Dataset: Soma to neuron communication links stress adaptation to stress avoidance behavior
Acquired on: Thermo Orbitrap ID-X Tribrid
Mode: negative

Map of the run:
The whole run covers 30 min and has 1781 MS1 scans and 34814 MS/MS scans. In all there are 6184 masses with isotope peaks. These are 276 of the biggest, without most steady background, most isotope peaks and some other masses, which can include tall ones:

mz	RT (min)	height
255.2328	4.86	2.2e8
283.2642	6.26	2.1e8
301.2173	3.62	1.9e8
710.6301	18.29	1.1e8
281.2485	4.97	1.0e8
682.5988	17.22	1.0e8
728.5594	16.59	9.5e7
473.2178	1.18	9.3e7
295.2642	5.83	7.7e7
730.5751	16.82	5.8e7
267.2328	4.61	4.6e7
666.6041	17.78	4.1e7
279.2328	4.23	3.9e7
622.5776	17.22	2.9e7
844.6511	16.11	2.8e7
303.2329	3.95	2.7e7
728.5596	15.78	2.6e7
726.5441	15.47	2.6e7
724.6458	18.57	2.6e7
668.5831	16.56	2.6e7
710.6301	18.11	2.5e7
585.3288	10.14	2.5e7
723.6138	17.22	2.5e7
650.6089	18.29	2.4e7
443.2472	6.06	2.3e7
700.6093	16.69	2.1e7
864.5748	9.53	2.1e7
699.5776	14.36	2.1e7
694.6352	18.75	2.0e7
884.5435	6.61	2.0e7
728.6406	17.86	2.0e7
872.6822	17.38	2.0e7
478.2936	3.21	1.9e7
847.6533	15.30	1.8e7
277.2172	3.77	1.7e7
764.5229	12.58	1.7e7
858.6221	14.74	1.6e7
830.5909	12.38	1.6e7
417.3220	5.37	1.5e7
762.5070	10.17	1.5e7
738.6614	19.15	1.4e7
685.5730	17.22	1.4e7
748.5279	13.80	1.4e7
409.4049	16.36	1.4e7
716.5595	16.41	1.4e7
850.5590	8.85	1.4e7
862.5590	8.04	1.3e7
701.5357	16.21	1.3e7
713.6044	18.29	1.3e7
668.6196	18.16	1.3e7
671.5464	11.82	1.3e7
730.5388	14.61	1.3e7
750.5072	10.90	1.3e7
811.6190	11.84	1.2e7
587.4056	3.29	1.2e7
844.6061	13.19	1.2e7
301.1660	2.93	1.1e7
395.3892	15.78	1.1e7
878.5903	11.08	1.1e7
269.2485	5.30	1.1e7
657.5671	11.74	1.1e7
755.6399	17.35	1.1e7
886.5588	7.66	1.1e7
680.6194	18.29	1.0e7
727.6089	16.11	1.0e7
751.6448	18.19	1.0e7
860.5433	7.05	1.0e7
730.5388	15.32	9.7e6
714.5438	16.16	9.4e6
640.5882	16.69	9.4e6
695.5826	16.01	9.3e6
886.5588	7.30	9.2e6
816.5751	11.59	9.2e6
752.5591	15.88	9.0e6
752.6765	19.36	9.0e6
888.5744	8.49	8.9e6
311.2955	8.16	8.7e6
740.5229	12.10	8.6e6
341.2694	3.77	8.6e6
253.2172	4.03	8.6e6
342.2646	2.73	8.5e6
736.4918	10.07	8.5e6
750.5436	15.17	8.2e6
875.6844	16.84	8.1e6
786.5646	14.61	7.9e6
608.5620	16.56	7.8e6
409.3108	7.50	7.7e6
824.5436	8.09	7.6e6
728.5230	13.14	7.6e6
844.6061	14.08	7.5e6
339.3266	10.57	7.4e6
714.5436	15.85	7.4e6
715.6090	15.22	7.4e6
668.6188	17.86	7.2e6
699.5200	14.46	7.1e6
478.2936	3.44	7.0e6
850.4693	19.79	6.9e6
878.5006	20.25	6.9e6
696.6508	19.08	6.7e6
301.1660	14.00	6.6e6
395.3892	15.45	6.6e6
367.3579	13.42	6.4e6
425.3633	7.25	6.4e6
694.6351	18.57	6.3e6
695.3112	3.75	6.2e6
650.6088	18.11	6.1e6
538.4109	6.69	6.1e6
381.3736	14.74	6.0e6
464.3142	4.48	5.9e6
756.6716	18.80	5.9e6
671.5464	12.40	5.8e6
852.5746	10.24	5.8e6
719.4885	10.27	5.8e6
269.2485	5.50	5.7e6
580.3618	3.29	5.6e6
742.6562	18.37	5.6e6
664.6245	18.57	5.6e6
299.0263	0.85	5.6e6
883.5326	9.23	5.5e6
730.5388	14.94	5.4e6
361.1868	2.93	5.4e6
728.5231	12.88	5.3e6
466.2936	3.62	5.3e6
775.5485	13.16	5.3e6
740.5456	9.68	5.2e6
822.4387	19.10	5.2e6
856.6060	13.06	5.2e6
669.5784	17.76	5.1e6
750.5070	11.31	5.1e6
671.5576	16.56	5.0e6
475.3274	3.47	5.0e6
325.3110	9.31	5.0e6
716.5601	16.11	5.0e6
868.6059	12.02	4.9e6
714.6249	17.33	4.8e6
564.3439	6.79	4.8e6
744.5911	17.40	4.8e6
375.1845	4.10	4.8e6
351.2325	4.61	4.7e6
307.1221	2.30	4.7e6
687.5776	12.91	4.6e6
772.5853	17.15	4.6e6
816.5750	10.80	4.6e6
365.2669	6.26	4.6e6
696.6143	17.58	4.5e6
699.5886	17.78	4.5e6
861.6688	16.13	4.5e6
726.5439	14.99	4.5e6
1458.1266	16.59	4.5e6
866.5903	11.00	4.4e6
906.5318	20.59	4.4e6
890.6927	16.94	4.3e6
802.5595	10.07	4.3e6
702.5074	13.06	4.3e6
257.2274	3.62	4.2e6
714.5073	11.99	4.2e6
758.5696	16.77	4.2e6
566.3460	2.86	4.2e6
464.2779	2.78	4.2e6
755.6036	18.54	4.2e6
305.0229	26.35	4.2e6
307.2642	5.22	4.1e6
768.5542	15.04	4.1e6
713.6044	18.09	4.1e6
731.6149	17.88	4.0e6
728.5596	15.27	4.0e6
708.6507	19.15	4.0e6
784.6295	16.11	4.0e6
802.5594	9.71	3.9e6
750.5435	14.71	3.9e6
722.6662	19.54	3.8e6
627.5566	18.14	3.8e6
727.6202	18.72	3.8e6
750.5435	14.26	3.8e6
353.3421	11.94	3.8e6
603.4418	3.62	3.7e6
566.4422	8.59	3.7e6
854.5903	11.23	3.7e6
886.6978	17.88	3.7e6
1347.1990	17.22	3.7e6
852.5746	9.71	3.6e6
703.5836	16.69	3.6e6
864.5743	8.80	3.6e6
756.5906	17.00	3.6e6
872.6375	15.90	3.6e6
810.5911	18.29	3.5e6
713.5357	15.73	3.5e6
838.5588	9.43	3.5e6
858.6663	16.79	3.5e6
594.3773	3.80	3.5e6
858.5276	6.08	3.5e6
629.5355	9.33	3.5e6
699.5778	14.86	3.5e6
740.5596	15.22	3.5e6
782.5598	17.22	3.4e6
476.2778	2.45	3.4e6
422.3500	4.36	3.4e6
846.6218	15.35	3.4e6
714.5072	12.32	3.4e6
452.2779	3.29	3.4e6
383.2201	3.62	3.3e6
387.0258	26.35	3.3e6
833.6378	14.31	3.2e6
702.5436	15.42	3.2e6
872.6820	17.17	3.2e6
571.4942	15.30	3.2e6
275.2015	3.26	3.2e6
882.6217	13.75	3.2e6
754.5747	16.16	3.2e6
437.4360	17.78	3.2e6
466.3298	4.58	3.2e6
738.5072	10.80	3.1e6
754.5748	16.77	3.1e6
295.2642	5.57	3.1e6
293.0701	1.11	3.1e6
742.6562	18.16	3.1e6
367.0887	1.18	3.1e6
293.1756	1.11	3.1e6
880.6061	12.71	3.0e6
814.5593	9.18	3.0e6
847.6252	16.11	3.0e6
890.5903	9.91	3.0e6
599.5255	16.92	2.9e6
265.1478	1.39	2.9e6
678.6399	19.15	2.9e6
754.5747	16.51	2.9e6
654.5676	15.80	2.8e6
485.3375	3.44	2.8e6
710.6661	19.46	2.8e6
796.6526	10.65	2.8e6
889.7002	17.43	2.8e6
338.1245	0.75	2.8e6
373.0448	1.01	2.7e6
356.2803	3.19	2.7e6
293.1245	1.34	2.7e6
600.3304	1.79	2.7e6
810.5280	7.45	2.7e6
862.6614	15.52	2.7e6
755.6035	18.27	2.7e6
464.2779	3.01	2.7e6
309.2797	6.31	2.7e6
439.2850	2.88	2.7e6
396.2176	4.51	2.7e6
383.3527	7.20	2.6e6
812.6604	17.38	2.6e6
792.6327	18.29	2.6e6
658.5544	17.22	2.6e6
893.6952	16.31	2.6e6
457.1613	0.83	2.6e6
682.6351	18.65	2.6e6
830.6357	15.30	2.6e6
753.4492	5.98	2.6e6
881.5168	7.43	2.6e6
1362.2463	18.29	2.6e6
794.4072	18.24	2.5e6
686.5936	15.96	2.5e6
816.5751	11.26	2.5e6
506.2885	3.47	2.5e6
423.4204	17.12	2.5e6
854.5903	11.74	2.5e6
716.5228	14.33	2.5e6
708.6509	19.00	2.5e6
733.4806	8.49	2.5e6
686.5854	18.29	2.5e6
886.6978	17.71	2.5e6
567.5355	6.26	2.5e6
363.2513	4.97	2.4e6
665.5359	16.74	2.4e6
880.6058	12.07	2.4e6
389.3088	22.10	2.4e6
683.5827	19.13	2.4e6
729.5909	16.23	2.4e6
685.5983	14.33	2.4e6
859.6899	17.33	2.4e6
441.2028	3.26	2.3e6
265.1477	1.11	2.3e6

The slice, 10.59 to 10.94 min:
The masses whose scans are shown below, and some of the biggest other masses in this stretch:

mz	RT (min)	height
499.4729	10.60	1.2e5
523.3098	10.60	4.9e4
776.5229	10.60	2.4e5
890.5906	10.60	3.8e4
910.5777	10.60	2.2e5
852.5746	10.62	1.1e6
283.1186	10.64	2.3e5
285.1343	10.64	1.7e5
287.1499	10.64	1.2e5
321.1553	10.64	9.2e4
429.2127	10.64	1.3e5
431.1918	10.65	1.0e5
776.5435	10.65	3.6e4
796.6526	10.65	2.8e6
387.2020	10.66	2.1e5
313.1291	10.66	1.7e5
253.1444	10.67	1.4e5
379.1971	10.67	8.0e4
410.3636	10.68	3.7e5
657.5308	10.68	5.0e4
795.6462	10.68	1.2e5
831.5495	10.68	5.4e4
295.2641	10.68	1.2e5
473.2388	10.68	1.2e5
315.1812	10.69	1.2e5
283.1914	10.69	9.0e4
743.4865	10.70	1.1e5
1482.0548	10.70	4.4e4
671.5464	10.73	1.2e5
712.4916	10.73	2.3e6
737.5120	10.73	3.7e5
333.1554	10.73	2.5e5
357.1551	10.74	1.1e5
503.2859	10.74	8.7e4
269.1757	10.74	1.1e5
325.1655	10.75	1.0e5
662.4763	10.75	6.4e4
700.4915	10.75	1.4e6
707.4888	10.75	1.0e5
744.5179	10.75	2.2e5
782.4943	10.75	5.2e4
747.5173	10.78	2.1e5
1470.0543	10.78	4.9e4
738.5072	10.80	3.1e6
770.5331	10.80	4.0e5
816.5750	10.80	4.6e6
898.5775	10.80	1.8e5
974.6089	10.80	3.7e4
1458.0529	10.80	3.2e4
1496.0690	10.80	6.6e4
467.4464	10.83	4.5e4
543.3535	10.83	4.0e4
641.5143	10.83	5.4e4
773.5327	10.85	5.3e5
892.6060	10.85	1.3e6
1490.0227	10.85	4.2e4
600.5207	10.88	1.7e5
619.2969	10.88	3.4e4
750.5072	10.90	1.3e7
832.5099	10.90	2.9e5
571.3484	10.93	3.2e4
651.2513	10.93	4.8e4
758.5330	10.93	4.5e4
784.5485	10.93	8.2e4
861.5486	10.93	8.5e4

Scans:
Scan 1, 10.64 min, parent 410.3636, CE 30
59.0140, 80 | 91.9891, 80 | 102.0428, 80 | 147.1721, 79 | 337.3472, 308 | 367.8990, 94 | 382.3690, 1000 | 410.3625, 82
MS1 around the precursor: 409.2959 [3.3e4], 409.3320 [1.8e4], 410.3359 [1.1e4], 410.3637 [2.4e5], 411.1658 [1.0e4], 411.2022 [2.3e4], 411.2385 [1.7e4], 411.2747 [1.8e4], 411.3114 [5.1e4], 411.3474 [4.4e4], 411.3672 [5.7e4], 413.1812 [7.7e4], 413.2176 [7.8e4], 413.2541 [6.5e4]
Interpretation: Ion formula C25H48NO3-; adduct and structure open. Confidence 0.92.
Fragment ions:
  59.0140 = C2H3O2-
  337.3472 = C23H45O-
  382.3690 = C24H48NO2-
  410.3625 = precursor

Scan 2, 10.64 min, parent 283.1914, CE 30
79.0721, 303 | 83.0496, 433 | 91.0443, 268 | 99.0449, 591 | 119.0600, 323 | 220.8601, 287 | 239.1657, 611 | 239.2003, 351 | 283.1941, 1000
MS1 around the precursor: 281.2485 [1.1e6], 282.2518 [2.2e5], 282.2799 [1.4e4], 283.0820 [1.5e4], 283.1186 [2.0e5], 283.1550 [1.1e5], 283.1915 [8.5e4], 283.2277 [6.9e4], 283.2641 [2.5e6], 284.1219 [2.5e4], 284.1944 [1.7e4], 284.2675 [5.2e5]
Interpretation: Ion formula C16H27O4-; adduct and structure open. This scan alone may not settle the call. Confidence 0.97. The spectrum may be mixed.
Fragment ions:
  83.0496 = C5H7O-
  99.0449 = C5H7O2-
  239.1657 = C14H23O3-
  283.1941 = precursor

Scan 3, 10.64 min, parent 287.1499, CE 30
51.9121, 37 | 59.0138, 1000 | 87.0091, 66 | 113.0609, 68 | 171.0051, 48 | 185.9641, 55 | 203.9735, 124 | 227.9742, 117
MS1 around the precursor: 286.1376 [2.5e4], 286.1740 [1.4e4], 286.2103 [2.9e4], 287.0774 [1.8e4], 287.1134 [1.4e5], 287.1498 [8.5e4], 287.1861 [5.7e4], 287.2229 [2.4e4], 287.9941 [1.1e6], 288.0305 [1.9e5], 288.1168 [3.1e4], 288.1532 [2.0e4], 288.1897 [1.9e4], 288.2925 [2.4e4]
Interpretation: Ion formula probably C14H23O6-. Confidence 0.57. The spectrum may be mixed.
Fragment ions:
  59.0138 = C2H3O2-
  87.0091 = C3H3O3-
  113.0609 = C6H9O2-

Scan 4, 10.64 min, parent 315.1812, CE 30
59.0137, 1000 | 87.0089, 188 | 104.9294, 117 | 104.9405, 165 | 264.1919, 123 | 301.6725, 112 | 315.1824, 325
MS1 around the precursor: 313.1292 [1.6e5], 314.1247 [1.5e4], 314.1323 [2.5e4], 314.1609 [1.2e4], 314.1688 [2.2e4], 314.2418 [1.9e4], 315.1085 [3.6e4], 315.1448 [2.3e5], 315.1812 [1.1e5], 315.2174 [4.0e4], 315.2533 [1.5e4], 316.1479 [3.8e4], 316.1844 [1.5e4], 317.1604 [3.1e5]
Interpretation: Ion formula probably C16H27O6-. Confidence 0.63. The spectrum may be mixed.
Fragment ions:
  59.0137 = C2H3O2-
  87.0089 = C3H3O3-
  315.1824 = precursor

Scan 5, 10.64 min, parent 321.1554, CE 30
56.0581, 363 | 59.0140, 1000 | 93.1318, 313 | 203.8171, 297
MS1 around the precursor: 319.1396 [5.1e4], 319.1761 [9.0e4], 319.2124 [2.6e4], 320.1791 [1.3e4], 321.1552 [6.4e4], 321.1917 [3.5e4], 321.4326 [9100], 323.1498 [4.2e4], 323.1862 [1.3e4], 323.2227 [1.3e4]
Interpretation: Ion formula C14H25O8-; adduct and structure open. This scan alone may not settle the call. Confidence 0.96.
Fragment ions:
  59.0140 = C2H3O2-

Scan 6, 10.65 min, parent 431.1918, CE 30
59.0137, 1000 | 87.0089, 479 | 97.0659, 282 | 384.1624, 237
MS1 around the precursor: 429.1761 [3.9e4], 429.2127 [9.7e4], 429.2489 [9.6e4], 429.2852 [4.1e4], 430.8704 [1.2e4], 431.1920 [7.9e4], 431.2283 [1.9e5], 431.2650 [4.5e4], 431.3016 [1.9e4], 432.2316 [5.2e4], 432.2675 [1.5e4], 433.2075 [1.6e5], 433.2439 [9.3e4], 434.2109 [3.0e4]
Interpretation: Ion formula probably C20H31O10-. Confidence 0.83. The spectrum may be mixed.
Fragment ions:
  59.0137 = C2H3O2-
  87.0089 = C3H3O3-
  97.0659 = C6H9O-

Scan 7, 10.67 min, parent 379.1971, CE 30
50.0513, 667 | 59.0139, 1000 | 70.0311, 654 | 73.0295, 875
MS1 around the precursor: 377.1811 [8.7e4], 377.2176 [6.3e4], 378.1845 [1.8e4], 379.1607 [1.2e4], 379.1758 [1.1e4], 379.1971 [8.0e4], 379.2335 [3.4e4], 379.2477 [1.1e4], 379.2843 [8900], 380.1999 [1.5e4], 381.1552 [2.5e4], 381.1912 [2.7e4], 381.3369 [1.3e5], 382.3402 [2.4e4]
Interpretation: Ion formula C17H31O9-; adduct and structure open. Confidence 0.90.
Fragment ions:
  59.0139 = C2H3O2-
  73.0295 = C3H5O2-

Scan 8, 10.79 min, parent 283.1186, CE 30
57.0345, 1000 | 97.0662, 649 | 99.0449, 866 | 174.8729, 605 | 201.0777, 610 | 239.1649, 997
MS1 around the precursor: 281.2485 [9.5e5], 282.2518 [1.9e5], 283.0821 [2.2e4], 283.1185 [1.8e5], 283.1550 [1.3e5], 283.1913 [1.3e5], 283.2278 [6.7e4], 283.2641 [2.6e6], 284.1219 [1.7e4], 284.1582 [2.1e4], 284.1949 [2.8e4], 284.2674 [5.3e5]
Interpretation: Ion formula C14H19O6-; adduct and structure open. This scan alone may not settle the call. Confidence 0.91. The spectrum may be mixed.
Fragment ions:
  57.0345 = C3H5O-
  97.0662 = C6H9O-
  99.0449 = C5H7O2-
  201.0777 = C9H13O5-

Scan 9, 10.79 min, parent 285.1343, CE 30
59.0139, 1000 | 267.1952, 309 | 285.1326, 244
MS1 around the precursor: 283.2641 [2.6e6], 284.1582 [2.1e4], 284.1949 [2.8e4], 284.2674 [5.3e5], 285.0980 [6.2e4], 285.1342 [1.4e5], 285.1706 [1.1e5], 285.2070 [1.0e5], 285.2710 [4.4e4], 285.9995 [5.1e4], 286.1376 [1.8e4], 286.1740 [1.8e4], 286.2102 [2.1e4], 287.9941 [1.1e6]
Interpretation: Ion formula C14H21O6-; adduct and structure open. This scan alone may not settle the call. Confidence 0.96. The spectrum may be mixed.
Fragment ions:
  59.0139 = C2H3O2-
  285.1326 = precursor

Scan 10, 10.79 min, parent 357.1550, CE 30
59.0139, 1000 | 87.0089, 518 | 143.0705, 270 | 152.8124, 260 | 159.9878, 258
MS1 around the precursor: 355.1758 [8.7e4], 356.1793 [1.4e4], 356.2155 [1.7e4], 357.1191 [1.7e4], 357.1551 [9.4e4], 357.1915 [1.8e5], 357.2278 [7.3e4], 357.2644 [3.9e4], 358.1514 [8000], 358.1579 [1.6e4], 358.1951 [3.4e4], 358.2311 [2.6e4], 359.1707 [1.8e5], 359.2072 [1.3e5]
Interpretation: Ion formula probably C17H25O8-. Confidence 0.89. The spectrum may be mixed.
Fragment ions:
  59.0139 = C2H3O2-
  87.0089 = C3H3O3-
  143.0705 = C7H11O3-

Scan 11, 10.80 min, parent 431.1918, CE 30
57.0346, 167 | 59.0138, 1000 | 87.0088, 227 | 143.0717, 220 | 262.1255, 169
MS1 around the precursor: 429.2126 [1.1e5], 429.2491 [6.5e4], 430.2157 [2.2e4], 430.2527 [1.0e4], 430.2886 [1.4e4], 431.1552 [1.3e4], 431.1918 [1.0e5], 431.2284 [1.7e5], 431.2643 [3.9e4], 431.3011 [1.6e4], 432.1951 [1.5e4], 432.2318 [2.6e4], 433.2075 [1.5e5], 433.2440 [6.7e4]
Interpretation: Ion formula probably C20H31O10-. Confidence 0.69. The spectrum may be mixed.
Fragment ions:
  57.0346 = C3H5O-
  59.0138 = C2H3O2-
  87.0088 = C3H3O3-
  143.0717 = C7H11O3-

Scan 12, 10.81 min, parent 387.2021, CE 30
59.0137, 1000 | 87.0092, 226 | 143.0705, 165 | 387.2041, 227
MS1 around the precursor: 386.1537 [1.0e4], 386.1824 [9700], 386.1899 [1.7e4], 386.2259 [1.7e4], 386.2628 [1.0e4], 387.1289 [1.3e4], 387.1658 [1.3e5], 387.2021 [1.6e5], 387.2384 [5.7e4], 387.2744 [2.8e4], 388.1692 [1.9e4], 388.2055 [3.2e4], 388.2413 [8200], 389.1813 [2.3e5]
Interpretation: Ion formula probably C19H31O8-. Confidence 0.57. The spectrum may be mixed.
Fragment ions:
  59.0137 = C2H3O2-
  87.0092 = C3H3O3-
  143.0705 = C7H11O3-
  387.2041 = precursor

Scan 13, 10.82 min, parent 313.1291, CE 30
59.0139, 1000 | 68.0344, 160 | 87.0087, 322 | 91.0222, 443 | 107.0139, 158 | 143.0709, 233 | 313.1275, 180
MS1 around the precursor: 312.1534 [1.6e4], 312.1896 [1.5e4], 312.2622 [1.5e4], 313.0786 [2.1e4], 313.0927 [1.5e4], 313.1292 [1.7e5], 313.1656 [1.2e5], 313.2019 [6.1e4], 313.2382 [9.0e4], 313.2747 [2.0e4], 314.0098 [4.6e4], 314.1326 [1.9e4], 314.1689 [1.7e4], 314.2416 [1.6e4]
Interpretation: Ion formula probably C15H21O7-. This scan alone may not settle the call. Confidence 0.81. The spectrum may be mixed.
Fragment ions:
  59.0139 = C2H3O2-
  87.0087 = C3H3O3-
  143.0709 = C7H11O3-
  313.1275 = precursor

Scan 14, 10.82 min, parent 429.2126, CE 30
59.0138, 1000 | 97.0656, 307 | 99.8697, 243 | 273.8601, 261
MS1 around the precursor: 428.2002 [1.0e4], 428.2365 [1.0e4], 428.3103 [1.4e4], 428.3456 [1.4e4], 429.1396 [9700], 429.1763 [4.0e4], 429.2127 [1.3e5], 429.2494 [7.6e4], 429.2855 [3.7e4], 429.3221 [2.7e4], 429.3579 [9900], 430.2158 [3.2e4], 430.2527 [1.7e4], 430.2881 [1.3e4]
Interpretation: Ion formula probably C21H33O9-. Confidence 0.85. The spectrum may be mixed.
Fragment ions:
  59.0138 = C2H3O2-
  97.0656 = C6H9O-

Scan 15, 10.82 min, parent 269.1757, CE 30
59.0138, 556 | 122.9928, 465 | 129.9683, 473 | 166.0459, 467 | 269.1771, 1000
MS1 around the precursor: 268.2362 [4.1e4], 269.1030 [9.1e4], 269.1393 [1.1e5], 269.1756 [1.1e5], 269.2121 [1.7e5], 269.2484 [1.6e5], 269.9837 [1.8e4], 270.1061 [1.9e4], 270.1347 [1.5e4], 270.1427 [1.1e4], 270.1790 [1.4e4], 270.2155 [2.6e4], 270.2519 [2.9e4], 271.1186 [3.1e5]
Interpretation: Ion formula probably C15H25O4-. The spectrum may be mixed.

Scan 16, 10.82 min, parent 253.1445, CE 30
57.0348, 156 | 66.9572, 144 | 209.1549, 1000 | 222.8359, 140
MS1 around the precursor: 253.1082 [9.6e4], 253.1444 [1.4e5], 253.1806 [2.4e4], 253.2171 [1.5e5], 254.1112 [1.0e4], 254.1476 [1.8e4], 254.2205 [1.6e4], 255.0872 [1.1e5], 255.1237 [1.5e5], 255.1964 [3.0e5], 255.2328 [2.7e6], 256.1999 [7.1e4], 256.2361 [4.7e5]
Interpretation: [M-H]- of C14H22O4; a weak lead is C=C1C(=O)OC(CCCCCCCC)C1C(=O)O or something close to it. Confidence 0.64. Class: Lactones. The spectrum may be mixed.
Structure candidates for C14H22O4 [M-H]-, most likely first:
  C=C1C(=O)OC(CCCCCCCC)C1C(=O)O (0.32)
  not listed (0.68)
Fragment ions:
  57.0348 = C3H5O-
  209.1549 = C13H21O2-

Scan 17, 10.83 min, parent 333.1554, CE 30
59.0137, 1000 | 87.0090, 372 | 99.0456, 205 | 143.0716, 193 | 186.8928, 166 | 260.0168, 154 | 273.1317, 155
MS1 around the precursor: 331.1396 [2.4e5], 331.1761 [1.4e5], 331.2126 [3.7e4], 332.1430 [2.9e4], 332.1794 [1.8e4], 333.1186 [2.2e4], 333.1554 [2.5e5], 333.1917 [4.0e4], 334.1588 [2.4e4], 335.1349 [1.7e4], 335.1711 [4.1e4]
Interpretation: Ion formula C15H25O8-; adduct and structure open. This scan alone may not settle the call. Confidence 0.96.
Fragment ions:
  59.0137 = C2H3O2-
  87.0090 = C3H3O3-
  99.0456 = C5H7O2-
  143.0716 = C7H11O3-

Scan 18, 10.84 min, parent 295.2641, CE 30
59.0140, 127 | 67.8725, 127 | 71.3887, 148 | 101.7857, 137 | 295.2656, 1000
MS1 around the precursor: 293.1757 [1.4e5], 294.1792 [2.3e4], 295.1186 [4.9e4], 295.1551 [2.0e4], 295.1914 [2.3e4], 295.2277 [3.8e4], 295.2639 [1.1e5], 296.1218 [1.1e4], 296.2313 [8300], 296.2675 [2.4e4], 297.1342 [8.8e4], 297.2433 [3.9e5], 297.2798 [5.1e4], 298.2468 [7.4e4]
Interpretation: Ion formula C19H35O2-; adduct and structure open. Another ion of the same compound would help confirm this. The spectrum may be mixed.

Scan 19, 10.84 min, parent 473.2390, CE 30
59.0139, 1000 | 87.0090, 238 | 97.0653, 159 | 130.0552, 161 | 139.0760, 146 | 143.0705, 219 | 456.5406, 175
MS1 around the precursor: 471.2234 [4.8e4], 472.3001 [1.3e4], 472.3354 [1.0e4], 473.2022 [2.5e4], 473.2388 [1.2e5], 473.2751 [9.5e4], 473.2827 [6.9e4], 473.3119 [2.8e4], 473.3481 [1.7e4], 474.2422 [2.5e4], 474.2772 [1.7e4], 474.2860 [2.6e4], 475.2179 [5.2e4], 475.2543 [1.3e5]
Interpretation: Ion formula probably C23H37O10-. Another ion of the same compound would help confirm this. Confidence 0.63. The spectrum may be mixed.
Fragment ions:
  59.0139 = C2H3O2-
  87.0090 = C3H3O3-
  97.0653 = C6H9O-
  139.0760 = C8H11O2-
  143.0705 = C7H11O3-

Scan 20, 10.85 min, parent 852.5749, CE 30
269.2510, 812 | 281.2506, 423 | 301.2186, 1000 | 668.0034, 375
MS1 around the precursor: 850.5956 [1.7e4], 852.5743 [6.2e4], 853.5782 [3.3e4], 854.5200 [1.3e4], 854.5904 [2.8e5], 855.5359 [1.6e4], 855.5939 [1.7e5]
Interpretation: Ion formula probably C47H83NO10P-.

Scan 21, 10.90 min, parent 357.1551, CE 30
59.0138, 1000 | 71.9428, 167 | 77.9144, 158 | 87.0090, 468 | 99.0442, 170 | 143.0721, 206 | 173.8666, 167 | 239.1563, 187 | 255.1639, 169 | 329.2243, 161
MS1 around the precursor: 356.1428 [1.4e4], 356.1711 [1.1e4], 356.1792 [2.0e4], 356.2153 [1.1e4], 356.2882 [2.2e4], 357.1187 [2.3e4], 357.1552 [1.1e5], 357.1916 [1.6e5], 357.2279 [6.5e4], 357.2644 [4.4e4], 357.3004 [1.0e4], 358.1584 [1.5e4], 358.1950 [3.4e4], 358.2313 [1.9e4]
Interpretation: Ion formula C17H25O8-; adduct and structure open. This scan alone may not settle the call. Confidence 0.95. The spectrum may be mixed.
Fragment ions:
  59.0138 = C2H3O2-
  87.0090 = C3H3O3-
  99.0442 = C5H7O2-
  143.0721 = C7H11O3-

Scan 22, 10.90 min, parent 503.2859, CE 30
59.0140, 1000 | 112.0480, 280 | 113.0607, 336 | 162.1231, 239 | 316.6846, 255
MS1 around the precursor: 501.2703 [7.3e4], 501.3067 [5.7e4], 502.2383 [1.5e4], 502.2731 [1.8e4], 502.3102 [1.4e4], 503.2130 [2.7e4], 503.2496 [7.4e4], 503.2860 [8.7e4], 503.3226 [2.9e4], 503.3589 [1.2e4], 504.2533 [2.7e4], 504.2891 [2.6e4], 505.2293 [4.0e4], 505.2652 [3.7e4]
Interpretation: Formula candidates: C25H43O10- 0.66. Assuming C25H43O10-: fragment formulas: 113.0607 C6H9O2-, 59.0140 C2H3O2-. The spectrum may be mixed.

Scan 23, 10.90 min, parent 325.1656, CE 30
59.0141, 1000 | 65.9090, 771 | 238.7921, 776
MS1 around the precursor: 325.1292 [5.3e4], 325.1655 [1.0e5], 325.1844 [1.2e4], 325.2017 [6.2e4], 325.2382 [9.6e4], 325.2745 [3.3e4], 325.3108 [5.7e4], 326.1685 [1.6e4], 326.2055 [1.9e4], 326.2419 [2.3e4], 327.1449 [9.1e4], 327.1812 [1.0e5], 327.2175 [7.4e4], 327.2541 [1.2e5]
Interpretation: Ion formula probably C17H25O6-. The spectrum may be mixed.

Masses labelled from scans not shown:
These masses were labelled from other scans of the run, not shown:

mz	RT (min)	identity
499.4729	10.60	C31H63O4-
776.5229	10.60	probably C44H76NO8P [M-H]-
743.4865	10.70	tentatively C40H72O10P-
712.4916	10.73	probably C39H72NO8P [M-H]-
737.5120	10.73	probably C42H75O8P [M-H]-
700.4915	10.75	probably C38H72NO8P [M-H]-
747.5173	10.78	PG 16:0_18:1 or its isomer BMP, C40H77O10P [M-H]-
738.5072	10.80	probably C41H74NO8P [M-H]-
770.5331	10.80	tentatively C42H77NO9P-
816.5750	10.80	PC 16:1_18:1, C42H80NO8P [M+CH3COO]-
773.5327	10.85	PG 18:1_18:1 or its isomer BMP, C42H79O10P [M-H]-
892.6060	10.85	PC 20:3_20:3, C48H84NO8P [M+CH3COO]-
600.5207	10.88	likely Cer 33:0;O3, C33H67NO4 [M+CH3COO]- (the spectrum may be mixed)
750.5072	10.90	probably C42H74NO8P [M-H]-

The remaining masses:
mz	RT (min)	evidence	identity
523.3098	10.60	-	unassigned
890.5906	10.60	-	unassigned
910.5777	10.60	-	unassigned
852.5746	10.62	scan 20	tentatively C47H83NO10P-
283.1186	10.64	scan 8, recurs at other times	probably C14H19O6- (the spectrum may be mixed) (perhaps background, or a peak's tail)
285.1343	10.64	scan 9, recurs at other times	probably C14H21O6- (the spectrum may be mixed) (perhaps background, or a peak's tail)
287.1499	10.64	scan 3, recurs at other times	tentatively C14H23O6- (the spectrum may be mixed) (perhaps background, or a peak's tail)
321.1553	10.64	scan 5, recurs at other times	probably C14H25O8- (perhaps background, or a peak's tail)
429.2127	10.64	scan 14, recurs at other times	tentatively C21H33O9- (the spectrum may be mixed) (perhaps background, or a peak's tail)
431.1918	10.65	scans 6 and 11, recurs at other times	tentatively C20H31O10- (the spectrum may be mixed) (perhaps background, or a peak's tail)
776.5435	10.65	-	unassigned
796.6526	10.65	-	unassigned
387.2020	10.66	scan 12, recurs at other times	tentatively C19H31O8- (the spectrum may be mixed) (perhaps background, or a peak's tail)
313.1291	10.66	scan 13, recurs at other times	tentatively C15H21O7- (the spectrum may be mixed) (perhaps background, or a peak's tail)
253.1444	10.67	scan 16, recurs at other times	tentatively C=C1C(=O)OC(CCCCCCCC)C1C(=O)O or an isomer, C14H22O4 [M-H]- (the spectrum may be mixed) (perhaps background, or a peak's tail)
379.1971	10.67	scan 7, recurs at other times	C17H31O9- (perhaps background, or a peak's tail)
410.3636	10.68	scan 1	C25H48NO3-
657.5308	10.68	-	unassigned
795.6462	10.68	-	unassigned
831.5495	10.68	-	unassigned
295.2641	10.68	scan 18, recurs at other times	probably C19H35O2- (the spectrum may be mixed) (perhaps background, or a peak's tail)
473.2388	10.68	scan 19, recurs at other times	tentatively C23H37O10- (the spectrum may be mixed) (perhaps background, or a peak's tail)
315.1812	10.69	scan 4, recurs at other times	tentatively C16H27O6- (the spectrum may be mixed) (perhaps background, or a peak's tail)
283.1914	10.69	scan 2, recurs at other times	probably C16H27O4- (the spectrum may be mixed) (perhaps background, or a peak's tail)
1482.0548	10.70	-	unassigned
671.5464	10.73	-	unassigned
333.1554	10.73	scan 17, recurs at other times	probably C15H25O8- (perhaps background, or a peak's tail)
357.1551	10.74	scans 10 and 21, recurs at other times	tentatively C17H25O8- (the spectrum may be mixed) (perhaps background, or a peak's tail)
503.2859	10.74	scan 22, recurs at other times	unassigned (perhaps background, or a peak's tail)
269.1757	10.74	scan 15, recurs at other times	tentatively C15H25O4- (the spectrum may be mixed) (perhaps background, or a peak's tail)
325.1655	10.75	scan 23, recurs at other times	tentatively C17H25O6- (the spectrum may be mixed) (perhaps background, or a peak's tail)
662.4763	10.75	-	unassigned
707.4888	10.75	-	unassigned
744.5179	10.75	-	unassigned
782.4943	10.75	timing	probably [M-H+CH3COONa]- of the molecule that gives 700.4915 (C38H72NO8P)
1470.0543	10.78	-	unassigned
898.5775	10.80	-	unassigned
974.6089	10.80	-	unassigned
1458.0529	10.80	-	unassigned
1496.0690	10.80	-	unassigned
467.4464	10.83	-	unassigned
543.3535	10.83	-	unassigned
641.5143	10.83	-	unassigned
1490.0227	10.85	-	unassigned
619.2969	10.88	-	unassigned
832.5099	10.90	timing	probably [M-H+CH3COONa]- of the molecule that gives 750.5072 (C42H74NO8P)
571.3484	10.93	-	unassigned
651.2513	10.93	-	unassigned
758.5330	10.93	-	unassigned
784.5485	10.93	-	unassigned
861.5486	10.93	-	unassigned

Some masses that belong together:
- At 10.75 min, 2 masses probably come from one molecule, C38H72NO8P: 700.4915 [M-H]- and 782.4943 [M-H+CH3COONa]-.
- At 10.90 min, 2 masses probably come from one molecule, C42H74NO8P: 750.5072 [M-H]- and 832.5099 [M-H+CH3COONa]-.